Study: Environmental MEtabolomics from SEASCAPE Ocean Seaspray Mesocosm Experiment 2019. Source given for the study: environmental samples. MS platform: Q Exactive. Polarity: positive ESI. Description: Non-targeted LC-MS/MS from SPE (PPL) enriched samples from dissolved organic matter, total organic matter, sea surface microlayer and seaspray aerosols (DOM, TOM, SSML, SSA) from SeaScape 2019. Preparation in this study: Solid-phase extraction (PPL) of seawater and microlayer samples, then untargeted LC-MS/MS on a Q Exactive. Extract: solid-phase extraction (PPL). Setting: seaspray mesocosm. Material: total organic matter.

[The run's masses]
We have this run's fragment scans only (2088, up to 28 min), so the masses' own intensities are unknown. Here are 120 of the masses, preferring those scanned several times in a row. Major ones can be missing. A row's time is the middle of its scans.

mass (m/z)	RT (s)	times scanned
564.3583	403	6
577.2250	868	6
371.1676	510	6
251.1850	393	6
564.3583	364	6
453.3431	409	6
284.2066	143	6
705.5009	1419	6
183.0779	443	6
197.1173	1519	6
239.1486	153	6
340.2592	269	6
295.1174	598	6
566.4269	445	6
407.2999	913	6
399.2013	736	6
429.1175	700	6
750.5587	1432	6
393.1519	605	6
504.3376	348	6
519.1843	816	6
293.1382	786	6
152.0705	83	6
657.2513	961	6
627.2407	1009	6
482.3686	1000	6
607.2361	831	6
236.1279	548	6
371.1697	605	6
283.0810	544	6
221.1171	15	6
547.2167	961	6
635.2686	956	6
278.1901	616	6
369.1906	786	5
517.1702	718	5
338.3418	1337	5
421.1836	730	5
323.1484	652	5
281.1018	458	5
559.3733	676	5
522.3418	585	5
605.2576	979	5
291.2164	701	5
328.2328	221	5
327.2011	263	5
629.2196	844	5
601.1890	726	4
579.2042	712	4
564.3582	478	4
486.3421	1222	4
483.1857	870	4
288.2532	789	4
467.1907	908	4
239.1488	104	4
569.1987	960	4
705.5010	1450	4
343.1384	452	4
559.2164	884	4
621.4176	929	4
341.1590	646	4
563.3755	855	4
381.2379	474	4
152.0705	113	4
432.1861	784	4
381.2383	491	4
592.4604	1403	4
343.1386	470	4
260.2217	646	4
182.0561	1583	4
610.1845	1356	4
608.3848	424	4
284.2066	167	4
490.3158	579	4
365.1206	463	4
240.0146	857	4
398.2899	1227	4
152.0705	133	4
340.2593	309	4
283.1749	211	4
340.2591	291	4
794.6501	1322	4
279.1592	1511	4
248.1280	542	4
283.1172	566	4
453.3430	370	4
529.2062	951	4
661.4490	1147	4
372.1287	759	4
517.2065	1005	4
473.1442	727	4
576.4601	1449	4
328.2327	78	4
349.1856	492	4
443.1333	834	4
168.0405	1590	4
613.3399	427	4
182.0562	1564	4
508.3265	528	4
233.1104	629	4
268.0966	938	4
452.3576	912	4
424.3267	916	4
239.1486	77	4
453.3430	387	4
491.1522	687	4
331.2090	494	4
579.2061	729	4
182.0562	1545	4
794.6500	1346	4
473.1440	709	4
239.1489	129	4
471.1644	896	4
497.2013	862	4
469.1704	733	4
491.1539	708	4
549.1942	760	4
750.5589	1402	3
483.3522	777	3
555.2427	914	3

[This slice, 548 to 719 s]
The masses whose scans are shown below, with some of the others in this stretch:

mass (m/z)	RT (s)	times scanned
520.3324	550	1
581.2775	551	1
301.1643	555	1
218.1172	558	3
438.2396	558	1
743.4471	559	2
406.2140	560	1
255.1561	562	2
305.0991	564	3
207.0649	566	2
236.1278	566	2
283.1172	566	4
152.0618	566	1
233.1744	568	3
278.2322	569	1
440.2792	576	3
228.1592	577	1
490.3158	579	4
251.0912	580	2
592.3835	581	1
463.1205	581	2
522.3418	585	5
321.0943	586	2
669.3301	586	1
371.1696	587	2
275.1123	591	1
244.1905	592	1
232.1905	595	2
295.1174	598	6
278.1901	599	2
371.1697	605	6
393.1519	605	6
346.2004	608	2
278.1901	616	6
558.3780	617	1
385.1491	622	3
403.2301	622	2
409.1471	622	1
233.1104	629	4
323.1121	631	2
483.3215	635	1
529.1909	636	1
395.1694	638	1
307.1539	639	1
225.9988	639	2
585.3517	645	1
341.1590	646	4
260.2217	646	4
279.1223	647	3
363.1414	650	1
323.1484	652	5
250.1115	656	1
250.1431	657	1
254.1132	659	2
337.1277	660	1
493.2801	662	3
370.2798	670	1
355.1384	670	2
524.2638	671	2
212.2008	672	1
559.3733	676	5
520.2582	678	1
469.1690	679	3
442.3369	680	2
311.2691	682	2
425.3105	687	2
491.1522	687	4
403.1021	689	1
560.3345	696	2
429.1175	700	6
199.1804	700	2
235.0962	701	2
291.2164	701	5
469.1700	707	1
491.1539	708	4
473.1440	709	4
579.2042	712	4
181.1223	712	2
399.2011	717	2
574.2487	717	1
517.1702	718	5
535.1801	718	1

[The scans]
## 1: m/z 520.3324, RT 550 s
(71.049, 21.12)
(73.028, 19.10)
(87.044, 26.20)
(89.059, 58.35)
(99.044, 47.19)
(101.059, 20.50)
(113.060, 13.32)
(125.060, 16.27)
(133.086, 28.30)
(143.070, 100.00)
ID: Ion C22H50NO12+, likely [M+NH4]+ of C22H46O12; structure open. Estimated probability 0.80.
Chance of each structure for C22H46O12 [M+NH4]+:
- undecaethylene glycol, OCCOCCOCCOCCOCCOCCOCCOCCOCCOCCOCCO, p=10%
- something else, p=90%

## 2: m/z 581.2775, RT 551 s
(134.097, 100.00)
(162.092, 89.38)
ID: Ion formula C24H46NaO14+; adduct and structure open. This ion alone may not settle the call.

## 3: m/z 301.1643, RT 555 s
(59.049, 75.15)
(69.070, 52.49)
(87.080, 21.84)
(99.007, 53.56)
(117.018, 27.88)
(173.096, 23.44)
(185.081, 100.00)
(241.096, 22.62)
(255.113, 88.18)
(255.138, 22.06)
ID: Best ion formula, uncertain: C15H25O6+. A better scan would help confirm this. Estimated probability 0.84.

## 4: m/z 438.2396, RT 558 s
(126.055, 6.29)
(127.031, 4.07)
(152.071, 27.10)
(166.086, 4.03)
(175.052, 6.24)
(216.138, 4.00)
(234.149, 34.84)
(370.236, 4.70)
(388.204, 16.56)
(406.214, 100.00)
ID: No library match. Ranked ion formulas (unconfirmed): C23H37NO5P+ 0.12. Neutral losses: CH4O to 406.214. Small ions: 152.071 C8H10NO2+, 126.055 C6H8NO2+.

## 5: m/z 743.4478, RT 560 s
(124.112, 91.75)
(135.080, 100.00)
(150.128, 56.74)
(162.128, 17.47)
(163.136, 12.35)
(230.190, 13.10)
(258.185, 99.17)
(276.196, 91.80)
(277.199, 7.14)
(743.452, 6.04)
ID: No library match. Ranked ion formulas (unconfirmed): C41H63N2O10+ 0.17. Small ions: 162.128 C11H16N+, 150.128 C10H16N+, 135.080 C9H11O+, 124.112 C8H14N+.

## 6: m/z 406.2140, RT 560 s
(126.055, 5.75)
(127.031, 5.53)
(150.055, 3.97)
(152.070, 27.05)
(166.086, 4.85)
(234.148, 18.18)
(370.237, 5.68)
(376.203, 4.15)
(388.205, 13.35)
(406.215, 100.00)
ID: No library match. No confident formula. Neutral losses: CH2O to 376.203, HCl to 370.237. Small ions: 152.070 C8H10NO2+, 126.055 C6H8NO2+.

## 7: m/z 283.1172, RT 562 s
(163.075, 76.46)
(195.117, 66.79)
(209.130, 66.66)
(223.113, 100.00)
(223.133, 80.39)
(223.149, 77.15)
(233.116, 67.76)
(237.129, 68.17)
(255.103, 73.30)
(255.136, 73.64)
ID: Best ion formula, uncertain: C14H19O6+. A better scan would help confirm this.

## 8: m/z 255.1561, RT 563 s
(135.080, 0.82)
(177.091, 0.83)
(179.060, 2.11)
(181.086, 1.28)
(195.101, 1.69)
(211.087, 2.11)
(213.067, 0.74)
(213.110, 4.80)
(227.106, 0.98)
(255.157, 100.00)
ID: Best ion formula, uncertain: C12H24NaO4+.

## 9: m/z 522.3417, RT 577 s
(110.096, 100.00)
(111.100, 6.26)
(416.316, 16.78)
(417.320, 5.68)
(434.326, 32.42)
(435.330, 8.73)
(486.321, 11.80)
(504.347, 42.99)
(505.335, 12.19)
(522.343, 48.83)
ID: Ion C29H48NO7+, likely [M+H]+ of C29H47NO7; structure open. A better scan would help confirm this. Estimated probability 0.80.

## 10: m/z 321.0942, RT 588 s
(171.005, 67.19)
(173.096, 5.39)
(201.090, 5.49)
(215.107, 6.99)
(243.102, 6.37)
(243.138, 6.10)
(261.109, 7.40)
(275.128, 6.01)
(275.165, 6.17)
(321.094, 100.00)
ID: Best ion formula, uncertain: C14H18NaO7+. This ion alone may not settle the call. Estimated probability 0.53.

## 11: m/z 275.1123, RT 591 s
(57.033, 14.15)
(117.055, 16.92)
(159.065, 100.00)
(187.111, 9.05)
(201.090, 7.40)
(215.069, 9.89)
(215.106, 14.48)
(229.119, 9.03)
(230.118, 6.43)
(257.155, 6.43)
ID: Best ion formula, uncertain: C12H19O7+. Estimated probability 0.57.
Chance of each structure for C12H18O7 [M+H]+:
- 2,3-diacetyloxypropyl 4-oxopentanoate, CC(=O)CCC(=O)OCC(COC(C)=O)OC(C)=O, p=9%
- CC(=O)CCC(=O)OC(COC(C)=O)COC(C)=O (in silico), p=8%
- something else, p=83%

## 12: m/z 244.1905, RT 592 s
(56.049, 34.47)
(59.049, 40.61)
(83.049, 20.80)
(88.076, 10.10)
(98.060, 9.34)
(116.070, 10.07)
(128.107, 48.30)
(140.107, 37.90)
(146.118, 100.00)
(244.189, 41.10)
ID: [M+H]+ of C13H25NO3; best candidate, uncertain: CC(C)(O)CON1C(C)(C)CC(=O)CC1(C)C. Estimated probability 0.63.
Chance of each structure for C13H25NO3 [M+H]+:
- CC(C)(O)CON1C(C)(C)CC(=O)CC1(C)C, p=63%
- CC(C)(O)CON1CCC(=O)C(C)(C)C1(C)C, p=7%
- something else, p=30%

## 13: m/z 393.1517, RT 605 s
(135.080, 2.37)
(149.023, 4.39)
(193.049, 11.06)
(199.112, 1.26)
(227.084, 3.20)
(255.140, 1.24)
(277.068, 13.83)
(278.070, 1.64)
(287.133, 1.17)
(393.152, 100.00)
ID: Ion C18H26NaO8+, likely [M+Na]+ of C18H26O8; structure open. Estimated probability 0.91. Class: Benzene and substituted derivatives. A better scan would help confirm this.

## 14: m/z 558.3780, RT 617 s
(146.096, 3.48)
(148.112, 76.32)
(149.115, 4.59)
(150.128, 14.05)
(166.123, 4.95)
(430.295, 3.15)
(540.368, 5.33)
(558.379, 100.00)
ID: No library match. No confident formula. Small ions: 166.123 C10H16NO+, 150.128 C10H16N+, 148.112 C10H14N+.

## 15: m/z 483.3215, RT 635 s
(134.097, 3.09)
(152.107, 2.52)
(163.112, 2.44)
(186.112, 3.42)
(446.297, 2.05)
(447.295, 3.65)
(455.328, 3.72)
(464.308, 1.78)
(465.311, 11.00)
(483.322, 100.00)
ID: Ion formula C29H43N2O4+; adduct and structure open. A better scan would help confirm this. Estimated probability 0.98.

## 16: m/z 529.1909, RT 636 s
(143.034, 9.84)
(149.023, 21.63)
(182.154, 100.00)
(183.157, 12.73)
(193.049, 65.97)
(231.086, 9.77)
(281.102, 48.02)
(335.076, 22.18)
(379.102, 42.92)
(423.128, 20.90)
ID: Ion C24H33O13+, likely [M+H]+ of C24H32O13; structure open. Estimated probability 0.80.

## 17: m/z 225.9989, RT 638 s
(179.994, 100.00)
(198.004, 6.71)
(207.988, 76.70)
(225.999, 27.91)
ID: [M+H]+ of C9H7NO2S2, probably 2-(1,3-benzothiazol-2-ylsulfanyl)acetic acid, O=C(O)CSc1nc2ccccc2s1. Estimated probability 0.79. Class: Benzothiazoles.
Chance of each structure for C9H7NO2S2 [M+H]+:
- 2-(1,3-benzothiazol-2-ylsulfanyl)acetic acid, O=C(O)CSc1nc2ccccc2s1, p=79%
- something else, p=21%

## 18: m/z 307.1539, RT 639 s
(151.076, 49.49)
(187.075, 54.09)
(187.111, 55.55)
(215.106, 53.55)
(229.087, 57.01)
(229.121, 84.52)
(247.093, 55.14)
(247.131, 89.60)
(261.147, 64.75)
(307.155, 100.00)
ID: Ion formula C17H23O5+; adduct and structure open. Estimated probability 1.00.

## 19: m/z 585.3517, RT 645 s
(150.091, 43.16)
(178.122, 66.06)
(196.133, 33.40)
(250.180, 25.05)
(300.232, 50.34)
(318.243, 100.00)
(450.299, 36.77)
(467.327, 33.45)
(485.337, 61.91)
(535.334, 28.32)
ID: Ion C33H49N2O7+, likely [M+H]+ of C33H48N2O7; structure open. A better scan would help confirm this. Estimated probability 0.75.

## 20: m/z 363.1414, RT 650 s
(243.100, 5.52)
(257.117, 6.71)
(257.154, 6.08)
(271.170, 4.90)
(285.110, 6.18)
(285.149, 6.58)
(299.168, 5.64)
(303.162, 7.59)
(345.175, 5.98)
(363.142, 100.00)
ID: Best ion formula, uncertain: C17H24NaO7+. A better scan would help confirm this.

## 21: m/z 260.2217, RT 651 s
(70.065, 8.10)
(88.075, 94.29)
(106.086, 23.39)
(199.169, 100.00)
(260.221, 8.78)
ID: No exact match. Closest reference: Lauryl diethanolamide, CCCCCCCCCCCC(=O)N(CCO)CCO ([M+H]+ 288.2533), shifted by -28.0313 (-C2H4). 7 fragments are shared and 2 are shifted. Formula C14H29NO3, [M+H]+. Likely change: C2H4 fewer (chain two carbons shorter). The scaffold is a hypothesis.

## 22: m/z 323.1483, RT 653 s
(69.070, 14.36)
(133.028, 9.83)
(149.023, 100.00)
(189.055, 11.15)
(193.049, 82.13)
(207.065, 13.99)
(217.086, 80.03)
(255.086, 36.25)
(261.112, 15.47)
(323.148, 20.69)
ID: Ion C17H23O6+, likely [M+H]+ of C17H22O6; structure open. Estimated probability 0.85. Class: Benzene and substituted derivatives.

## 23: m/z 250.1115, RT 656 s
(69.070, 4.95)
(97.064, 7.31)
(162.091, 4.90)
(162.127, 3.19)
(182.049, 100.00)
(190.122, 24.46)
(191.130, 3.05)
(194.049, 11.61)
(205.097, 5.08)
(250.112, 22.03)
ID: [M+H]+ of C11H15N5S, probably N-(3-methylbut-2-enyl)-2-methylsulfanyl-7H-purin-6-amine, CSc1nc(NCC=C(C)C)c2[nH]cnc2n1. Estimated probability 0.75. Class: Imidazopyrimidines.
Chance of each structure for C11H15N5S [M+H]+:
- N-(3-methylbut-2-enyl)-2-methylsulfanyl-7H-purin-6-amine, CSc1nc(NCC=C(C)C)c2[nH]cnc2n1, p=75%
- something else, p=25%

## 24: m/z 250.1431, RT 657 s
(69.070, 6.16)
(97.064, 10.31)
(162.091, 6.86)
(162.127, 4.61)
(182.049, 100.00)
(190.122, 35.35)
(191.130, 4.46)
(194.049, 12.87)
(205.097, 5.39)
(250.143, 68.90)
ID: Ion formula C14H20NO3+; adduct and structure open.

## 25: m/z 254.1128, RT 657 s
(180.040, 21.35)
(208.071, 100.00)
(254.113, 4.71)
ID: Ion C11H16N3O4+, likely [M+H]+ of C11H15N3O4; structure open. Estimated probability 0.75.
Chance of each structure for C11H15N3O4 [M+H]+:
- diethyl 2-[(1H-pyrazol-5-ylamino)methylidene]propanedioate, CCOC(=O)C(=CNc1ccn[nH]1)C(=O)OCC, p=6%
- diethyl 2,6-diaminopyridine-3,5-dicarboxylate, CCOC(=O)c1cc(C(=O)OCC)c(N)nc1N, p=5%
- something else, p=89%

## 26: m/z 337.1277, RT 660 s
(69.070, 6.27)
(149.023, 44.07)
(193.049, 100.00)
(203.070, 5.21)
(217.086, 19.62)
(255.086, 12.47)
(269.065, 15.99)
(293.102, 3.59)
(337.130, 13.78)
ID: Best ion formula, uncertain: C17H21O7+. Estimated probability 0.71.

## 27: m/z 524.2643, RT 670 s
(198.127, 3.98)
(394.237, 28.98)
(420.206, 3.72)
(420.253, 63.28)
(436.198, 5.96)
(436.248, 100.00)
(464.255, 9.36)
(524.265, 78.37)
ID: Best ion formula, uncertain: C30H38NO7+. Estimated probability 0.69.

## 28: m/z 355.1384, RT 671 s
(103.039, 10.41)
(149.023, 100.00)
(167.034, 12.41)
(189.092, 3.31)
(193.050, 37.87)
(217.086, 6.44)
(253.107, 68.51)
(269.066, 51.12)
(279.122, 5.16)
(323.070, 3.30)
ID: Ion C17H23O8+, likely [M+H]+ of C17H22O8; structure open. Estimated probability 0.88. Class: Benzene and substituted derivatives.

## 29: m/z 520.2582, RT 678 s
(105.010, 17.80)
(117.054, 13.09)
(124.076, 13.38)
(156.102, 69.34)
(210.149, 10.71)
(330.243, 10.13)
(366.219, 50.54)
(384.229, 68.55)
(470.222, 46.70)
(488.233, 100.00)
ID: Best ion formula, uncertain: C26H44Cl2NO5+. Estimated probability 0.67.

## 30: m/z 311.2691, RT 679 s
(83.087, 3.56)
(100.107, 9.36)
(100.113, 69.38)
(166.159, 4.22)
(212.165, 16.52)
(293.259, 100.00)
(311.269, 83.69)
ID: [M+H]+ of C18H34N2O2; best candidate, uncertain: 1,8-diazacycloicosane-9,20-dione, O=C1CCCCCCCCCCC(=O)NCCCCCCN1. A better scan would help confirm this. Estimated probability 0.51.
Chance of each structure for C18H34N2O2 [M+H]+:
- 1,8-diazacycloicosane-9,20-dione, O=C1CCCCCCCCCCC(=O)NCCCCCCN1, p=51%
- something else, p=49%

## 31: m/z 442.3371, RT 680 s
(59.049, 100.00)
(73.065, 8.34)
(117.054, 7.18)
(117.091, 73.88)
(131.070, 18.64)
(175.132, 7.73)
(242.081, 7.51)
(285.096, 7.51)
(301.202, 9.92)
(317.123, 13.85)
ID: [M+NH4]+ of C21H44O8, probably PPG (7), CC(O)COC(C)COC(C)COC(C)COC(C)COC(C)COC(C)CO. Estimated probability 0.83. Class: Organooxygen compounds.
Chance of each structure for C21H44O8 [M+NH4]+:
- PPG (7), CC(O)COC(C)COC(C)COC(C)COC(C)COC(C)COC(C)CO, p=83%
- something else, p=17%

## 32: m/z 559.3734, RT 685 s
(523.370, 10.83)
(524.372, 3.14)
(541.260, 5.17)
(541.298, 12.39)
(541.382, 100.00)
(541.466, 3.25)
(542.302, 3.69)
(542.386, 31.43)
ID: Best ion formula, uncertain: C32H51N2O6+. A better scan would help confirm this.

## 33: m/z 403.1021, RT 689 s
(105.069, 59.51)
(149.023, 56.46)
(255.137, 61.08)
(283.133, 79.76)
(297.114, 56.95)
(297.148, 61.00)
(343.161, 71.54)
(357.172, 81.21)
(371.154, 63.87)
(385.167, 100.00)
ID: Best ion formula, uncertain: C20H19O9+. A better scan would help confirm this.

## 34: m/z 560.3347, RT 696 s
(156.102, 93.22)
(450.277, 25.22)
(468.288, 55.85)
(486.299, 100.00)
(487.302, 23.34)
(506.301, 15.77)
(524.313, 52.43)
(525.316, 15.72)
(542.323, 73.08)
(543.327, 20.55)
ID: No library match. No confident formula. Neutral losses: H2O to 542.323, 2 H2O to 524.313. Small ions: 156.102 C8H14NO2+.

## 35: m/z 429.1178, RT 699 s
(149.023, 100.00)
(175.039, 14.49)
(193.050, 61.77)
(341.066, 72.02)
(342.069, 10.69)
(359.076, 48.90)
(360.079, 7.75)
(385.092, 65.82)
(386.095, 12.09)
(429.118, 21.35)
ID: Ion C22H21O9+, likely [M+H]+ of C22H20O9; structure open. Estimated probability 0.85. Class: Carboxylic acids and derivatives.
Chance of each structure for C22H20O9 [M+H]+:
- O=C1OCCOCCOC(=O)c2cccc(c2)C(=O)OCCOC(=O)c2cccc1c2, p=27%
- O=C1OCCOCCOC(=O)c2ccc(cc2)C(=O)OCCOC(=O)c2ccc1cc2, p=27%
- something else, p=46%

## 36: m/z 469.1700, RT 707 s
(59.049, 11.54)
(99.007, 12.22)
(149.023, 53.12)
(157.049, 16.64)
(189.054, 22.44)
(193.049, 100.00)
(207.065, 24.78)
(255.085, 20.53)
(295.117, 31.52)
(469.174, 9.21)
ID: Ion C22H29O11+, likely [M+H]+ of C22H28O11; structure open. Estimated probability 0.82.

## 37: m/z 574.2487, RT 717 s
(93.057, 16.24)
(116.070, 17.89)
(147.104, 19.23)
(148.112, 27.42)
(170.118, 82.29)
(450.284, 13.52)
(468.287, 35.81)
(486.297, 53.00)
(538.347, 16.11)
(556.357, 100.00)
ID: Ion formula C26H40NO13+; adduct and structure open. This ion alone may not settle the call.

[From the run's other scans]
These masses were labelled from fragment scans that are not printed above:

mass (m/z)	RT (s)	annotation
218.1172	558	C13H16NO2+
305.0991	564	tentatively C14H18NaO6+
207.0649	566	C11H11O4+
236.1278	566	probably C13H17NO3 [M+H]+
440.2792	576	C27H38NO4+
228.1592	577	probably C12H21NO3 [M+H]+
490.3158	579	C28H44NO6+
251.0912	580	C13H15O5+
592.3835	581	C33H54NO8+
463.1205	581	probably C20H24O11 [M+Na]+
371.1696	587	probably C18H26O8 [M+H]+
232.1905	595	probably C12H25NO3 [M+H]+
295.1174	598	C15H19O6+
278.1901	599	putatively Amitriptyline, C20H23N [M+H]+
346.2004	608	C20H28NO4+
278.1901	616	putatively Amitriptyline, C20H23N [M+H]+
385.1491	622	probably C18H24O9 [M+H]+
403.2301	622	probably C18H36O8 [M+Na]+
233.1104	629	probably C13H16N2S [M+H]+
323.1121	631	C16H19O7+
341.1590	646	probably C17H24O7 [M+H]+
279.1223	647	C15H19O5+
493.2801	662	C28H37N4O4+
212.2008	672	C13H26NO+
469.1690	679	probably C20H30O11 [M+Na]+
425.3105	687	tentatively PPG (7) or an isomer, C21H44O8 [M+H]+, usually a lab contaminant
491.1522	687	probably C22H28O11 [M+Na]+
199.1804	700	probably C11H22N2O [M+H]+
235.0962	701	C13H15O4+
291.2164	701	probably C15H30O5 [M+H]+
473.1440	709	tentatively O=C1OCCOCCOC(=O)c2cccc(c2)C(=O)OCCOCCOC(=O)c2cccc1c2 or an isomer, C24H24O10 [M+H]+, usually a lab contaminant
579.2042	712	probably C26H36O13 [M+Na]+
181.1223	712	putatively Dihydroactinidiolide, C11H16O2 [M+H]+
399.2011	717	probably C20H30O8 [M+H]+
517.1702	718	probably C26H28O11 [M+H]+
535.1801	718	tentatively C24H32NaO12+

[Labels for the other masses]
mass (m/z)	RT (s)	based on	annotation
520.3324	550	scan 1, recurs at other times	probably C22H46O12 [M+NH4]+ (perhaps background, or a peak's tail)
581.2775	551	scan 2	probably C24H46NaO14+
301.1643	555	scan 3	tentatively C15H25O6+
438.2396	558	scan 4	unknown
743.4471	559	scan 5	unknown
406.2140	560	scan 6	unknown
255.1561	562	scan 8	tentatively C12H24NaO4+
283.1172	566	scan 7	tentatively C14H19O6+
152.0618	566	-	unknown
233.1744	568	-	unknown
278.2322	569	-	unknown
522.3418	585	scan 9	probably C29H47NO7 [M+H]+
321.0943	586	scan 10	tentatively C14H18NaO7+
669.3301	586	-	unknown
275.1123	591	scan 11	tentatively C12H19O7+
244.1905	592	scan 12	tentatively CC(C)(O)CON1C(C)(C)CC(=O)CC1(C)C, C13H25NO3 [M+H]+, usually a lab contaminant
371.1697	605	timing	probably [M+H]+ of the molecule that gives 393.1519 (C18H26O8)
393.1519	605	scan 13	probably C18H26O8 [M+Na]+
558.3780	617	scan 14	unknown
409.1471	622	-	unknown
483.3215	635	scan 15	probably C29H43N2O4+
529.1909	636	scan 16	probably C24H32O13 [M+H]+
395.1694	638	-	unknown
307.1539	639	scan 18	C17H23O5+
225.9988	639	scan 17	likely 2-(1,3-benzothiazol-2-ylsulfanyl)acetic acid, C9H7NO2S2 [M+H]+, usually a lab contaminant
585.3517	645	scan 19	probably C33H48N2O7 [M+H]+
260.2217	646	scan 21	probably C14H29NO3 [M+H]+
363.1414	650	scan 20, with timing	probably [M+Na]+ of the molecule that gives 341.1590 (C17H24O7)
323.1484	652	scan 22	probably C17H22O6 [M+H]+
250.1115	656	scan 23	likely N-(3-methylbut-2-enyl)-2-methylsulfanyl-7H-purin-6-amine, C11H15N5S [M+H]+
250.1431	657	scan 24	probably C14H20NO3+
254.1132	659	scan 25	probably C11H15N3O4 [M+H]+
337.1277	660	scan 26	tentatively C17H21O7+
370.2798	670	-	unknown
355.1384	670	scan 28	probably C17H22O8 [M+H]+
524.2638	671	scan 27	tentatively C30H38NO7+
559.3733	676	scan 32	tentatively C32H51N2O6+
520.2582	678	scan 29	tentatively C26H44Cl2NO5+
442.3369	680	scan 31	likely PPG (7), C21H44O8 [M+NH4]+, usually a lab contaminant
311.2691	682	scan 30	tentatively 1,8-diazacycloicosane-9,20-dione, C18H34N2O2 [M+H]+, usually a lab contaminant
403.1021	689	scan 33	tentatively C20H19O9+
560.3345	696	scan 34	unknown
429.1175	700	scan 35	probably C22H20O9 [M+H]+
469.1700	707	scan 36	probably C22H28O11 [M+H]+
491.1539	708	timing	probably [M+Na]+ of the molecule that gives 469.1700 (C22H28O11)
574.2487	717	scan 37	probably C26H40NO13+

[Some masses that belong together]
- At 605 s, 2 masses probably come from one molecule, C18H26O8: 393.1519 [M+Na]+ and 371.1697 [M+H]+.
- At 646 s, 2 masses probably come from one molecule, C17H24O7: 341.1590 [M+H]+ and 363.1414 [M+Na]+.
- At 707 s, 2 masses probably come from one molecule, C22H28O11: 469.1700 [M+H]+ and 491.1539 [M+Na]+.